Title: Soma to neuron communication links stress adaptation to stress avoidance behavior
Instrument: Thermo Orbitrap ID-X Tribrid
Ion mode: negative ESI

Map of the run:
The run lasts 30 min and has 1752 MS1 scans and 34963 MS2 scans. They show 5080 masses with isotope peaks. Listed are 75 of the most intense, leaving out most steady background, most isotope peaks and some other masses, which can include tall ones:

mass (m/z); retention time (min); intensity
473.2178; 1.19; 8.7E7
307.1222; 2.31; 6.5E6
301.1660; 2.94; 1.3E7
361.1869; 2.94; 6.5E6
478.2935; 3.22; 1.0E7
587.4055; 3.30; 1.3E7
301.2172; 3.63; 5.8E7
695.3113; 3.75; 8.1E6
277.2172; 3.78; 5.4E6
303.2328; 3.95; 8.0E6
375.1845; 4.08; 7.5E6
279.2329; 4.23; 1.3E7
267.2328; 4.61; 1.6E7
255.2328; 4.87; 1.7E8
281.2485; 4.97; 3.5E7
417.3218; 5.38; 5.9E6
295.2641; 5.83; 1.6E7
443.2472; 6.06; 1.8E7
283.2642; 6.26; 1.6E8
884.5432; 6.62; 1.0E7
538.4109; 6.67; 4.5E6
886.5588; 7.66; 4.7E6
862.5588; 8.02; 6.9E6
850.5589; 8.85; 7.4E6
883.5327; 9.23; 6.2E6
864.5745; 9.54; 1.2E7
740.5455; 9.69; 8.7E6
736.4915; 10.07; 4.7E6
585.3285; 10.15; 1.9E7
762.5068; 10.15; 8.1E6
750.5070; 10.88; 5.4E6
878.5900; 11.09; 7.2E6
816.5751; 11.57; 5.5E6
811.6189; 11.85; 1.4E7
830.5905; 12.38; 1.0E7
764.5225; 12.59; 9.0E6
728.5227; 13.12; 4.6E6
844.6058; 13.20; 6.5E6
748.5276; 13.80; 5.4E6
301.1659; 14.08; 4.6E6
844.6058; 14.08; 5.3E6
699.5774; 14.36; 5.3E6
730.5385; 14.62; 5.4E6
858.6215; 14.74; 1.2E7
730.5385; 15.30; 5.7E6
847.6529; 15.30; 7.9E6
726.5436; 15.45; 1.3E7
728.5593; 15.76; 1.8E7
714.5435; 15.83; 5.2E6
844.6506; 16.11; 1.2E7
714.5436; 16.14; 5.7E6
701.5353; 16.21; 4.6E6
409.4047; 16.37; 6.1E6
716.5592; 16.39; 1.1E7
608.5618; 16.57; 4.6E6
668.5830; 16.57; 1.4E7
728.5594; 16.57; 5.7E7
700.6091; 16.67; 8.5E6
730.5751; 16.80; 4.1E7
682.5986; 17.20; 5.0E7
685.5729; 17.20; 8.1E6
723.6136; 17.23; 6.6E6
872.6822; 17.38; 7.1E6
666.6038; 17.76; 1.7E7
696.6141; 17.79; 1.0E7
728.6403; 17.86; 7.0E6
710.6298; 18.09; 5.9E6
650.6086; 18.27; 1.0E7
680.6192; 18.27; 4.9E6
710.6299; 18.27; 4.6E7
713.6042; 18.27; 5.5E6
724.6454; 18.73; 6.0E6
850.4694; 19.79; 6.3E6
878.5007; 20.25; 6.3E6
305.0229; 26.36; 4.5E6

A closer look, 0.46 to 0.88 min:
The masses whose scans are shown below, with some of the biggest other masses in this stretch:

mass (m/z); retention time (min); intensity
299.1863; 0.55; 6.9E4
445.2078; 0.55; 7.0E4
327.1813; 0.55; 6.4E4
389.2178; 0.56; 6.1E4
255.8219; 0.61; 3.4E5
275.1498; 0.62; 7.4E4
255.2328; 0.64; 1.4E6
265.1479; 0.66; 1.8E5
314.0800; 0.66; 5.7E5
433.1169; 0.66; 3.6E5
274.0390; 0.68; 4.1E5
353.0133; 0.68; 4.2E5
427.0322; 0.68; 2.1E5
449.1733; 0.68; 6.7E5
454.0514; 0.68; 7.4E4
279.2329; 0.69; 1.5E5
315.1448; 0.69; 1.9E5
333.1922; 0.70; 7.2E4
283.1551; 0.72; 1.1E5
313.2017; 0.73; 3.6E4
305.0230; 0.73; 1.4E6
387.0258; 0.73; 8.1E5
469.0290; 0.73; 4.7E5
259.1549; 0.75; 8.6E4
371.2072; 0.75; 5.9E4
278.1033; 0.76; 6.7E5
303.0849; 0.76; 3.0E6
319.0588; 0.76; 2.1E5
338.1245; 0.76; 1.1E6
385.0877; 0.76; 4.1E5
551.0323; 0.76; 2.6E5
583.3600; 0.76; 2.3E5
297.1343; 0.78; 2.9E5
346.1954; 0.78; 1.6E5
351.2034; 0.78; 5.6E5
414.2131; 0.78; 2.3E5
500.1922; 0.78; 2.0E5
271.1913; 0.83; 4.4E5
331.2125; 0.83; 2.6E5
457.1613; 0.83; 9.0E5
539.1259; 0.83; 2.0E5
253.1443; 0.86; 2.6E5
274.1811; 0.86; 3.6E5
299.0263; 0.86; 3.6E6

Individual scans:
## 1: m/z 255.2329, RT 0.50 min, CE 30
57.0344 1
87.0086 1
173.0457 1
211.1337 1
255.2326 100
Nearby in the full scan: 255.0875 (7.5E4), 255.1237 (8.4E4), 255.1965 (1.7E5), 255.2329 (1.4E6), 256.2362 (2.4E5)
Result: Best ion formula, uncertain: C16H31O2-. A better scan would help confirm this.

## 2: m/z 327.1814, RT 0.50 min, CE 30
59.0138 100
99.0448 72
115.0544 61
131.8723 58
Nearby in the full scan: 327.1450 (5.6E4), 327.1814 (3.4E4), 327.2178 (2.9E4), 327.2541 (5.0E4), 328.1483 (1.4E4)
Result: Best ion formula, uncertain: C17H27O6-. A better scan would help confirm this. The spectrum may be mixed.
Peak assignments:
- 115.0544: C9H7-
- 99.0448: C5H7O2-
- 59.0138: C2H3O2-

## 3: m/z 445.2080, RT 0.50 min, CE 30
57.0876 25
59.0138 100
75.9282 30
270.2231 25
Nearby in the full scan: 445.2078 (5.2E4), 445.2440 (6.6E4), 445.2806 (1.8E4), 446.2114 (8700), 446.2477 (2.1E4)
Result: Best ion formula, uncertain: C21H33O10-. A better scan would help confirm this. The spectrum may be mixed.
Peak assignments:
- 59.0138: C2H3O2-

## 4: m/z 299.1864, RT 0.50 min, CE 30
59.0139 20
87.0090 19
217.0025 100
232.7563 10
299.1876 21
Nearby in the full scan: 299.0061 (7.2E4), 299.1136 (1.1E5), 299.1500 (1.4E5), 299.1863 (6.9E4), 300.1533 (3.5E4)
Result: Best ion formula, uncertain: C16H27O5-. A better scan would help confirm this. Much of the strong signal is not assigned to this ion. The spectrum may be mixed.

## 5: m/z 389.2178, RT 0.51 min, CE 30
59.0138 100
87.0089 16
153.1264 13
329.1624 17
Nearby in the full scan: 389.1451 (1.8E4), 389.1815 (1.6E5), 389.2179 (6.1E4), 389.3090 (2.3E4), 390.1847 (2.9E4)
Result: Best ion formula, uncertain: C19H33O8-. The spectrum may be mixed.
Peak assignments:
- 87.0089: C3H3O3-
- 59.0138: C2H3O2-

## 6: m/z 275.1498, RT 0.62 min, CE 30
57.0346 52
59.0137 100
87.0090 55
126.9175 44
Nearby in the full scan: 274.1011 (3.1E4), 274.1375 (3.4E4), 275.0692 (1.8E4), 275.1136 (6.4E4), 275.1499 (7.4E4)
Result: Ion formula C13H23O6-; adduct and structure open.
Peak assignments:
- 87.0090: C3H3O3-
- 59.0137: C2H3O2-
- 57.0346: C3H5O-

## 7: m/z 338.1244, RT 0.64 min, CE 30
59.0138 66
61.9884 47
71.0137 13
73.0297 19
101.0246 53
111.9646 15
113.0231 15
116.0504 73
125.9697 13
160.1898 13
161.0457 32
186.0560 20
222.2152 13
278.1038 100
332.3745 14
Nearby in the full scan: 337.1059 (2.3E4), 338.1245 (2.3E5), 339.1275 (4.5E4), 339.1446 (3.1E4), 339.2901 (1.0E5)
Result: Ion formula C16H20NO7-; adduct and structure open.
Peak assignments:
- 278.1038: C14H16NO5- (loss of C2H4O2)
- 186.0560: C11H8NO2-
- 161.0457: C6H9O5-
- 116.0504: C8H6N-
- 101.0246: C4H5O3-
- 73.0297: C3H5O2-
- 71.0137: C3H3O2-
- 59.0138: C2H3O2-

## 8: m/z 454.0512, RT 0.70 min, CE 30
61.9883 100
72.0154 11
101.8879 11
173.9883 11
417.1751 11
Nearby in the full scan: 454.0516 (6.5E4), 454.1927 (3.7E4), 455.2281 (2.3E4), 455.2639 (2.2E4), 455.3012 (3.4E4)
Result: Ranked ion formulas (unconfirmed): C11H22NO14P2- 0.30. The spectrum may be mixed.

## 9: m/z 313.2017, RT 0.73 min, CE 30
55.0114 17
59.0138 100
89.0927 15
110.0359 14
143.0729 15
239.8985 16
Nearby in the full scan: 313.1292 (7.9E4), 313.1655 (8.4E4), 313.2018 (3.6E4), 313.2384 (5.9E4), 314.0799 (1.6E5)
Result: C17H29O5-; most likely C17H30O5 as [M-H]-. No structure assigned.
Peak assignments:
- 59.0138: C2H3O2-

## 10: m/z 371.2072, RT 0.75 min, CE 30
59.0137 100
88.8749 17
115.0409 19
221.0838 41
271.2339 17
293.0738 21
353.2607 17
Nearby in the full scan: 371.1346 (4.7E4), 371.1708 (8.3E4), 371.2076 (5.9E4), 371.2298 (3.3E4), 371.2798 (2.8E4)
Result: Best ion formula, uncertain: C19H31O7-. The spectrum may be mixed.
Peak assignments:
- 115.0409: C5H7O3-
- 59.0137: C2H3O2-

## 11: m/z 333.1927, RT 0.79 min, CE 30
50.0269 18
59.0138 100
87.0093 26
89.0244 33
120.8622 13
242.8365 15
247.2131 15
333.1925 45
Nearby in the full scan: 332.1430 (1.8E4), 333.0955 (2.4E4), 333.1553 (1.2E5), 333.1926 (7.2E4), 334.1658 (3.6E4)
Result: Best ion formula, uncertain: C16H29O7-. The spectrum may be mixed.
Peak assignments:
- 333.1925: precursor
- 89.0244: C3H5O3-
- 87.0093: C3H3O3-
- 59.0138: C2H3O2-

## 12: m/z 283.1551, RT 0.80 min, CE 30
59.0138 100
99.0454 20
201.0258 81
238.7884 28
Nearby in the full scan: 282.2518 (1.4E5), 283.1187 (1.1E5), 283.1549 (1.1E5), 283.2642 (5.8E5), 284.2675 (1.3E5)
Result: Best ion formula, uncertain: C15H23O5-. The spectrum may be mixed.
Peak assignments:
- 99.0454: C5H7O2-
- 59.0138: C2H3O2-

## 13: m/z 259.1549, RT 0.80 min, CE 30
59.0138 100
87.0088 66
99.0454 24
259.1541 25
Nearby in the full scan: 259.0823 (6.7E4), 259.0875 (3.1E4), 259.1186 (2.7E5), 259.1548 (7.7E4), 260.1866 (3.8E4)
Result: Ion formula C13H23O5-; adduct and structure open.
Peak assignments:
- 259.1541: precursor
- 99.0454: C5H7O2-
- 87.0088: C3H3O3-
- 59.0138: C2H3O2-

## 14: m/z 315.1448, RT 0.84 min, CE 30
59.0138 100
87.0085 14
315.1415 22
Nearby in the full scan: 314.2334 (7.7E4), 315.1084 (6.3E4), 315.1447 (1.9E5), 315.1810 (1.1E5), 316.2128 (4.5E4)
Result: Best ion formula, uncertain: C15H23O7-. The spectrum may be mixed.
Peak assignments:
- 315.1415: precursor
- 87.0085: C3H3O3-
- 59.0138: C2H3O2-

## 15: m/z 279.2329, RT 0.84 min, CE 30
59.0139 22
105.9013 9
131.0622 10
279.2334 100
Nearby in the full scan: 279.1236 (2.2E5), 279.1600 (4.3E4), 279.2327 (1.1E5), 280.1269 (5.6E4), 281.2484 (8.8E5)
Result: Best ion formula, uncertain: C18H31O2-. A better scan would help confirm this. The spectrum may be mixed.
Peak assignments:
- 279.2334: precursor
- 59.0139: C2H3O2-

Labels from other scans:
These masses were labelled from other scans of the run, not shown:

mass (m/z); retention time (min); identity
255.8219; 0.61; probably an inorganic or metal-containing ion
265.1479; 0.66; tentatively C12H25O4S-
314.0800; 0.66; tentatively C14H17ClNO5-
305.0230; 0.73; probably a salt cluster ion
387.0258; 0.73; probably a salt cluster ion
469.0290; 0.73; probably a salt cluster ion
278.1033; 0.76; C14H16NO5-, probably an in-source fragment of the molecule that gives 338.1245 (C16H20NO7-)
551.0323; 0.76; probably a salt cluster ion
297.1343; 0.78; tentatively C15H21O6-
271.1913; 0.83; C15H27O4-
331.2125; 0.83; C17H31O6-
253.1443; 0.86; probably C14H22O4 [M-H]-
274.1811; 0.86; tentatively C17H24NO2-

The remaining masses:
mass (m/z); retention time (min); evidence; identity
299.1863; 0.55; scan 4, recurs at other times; tentatively C16H27O5- (the spectrum may be mixed) (perhaps background, or a peak's tail)
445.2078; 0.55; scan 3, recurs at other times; tentatively C21H33O10- (the spectrum may be mixed) (perhaps background, or a peak's tail)
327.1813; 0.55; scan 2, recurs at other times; tentatively C17H27O6- (the spectrum may be mixed) (perhaps background, or a peak's tail)
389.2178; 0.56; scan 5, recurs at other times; tentatively C19H33O8- (the spectrum may be mixed) (perhaps background, or a peak's tail)
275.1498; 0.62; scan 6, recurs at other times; C13H23O6- (perhaps background, or a peak's tail)
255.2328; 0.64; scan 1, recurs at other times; tentatively C16H31O2- (perhaps background, or a peak's tail)
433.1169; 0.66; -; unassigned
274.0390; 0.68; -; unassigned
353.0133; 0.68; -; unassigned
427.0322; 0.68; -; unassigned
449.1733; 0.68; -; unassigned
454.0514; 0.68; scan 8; unassigned
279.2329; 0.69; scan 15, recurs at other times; tentatively C18H31O2- (the spectrum may be mixed) (perhaps background, or a peak's tail)
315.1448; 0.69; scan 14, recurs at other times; tentatively C15H23O7- (the spectrum may be mixed) (perhaps background, or a peak's tail)
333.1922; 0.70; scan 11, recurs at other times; tentatively C16H29O7- (the spectrum may be mixed) (perhaps background, or a peak's tail)
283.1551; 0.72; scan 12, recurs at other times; tentatively C15H23O5- (the spectrum may be mixed) (perhaps background, or a peak's tail)
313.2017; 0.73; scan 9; probably C17H30O5 [M-H]-
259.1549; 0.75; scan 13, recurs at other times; C13H23O5- (perhaps background, or a peak's tail)
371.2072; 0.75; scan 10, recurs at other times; tentatively C19H31O7- (the spectrum may be mixed) (perhaps background, or a peak's tail)
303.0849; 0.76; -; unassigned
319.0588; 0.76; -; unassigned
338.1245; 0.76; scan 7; C16H20NO7-
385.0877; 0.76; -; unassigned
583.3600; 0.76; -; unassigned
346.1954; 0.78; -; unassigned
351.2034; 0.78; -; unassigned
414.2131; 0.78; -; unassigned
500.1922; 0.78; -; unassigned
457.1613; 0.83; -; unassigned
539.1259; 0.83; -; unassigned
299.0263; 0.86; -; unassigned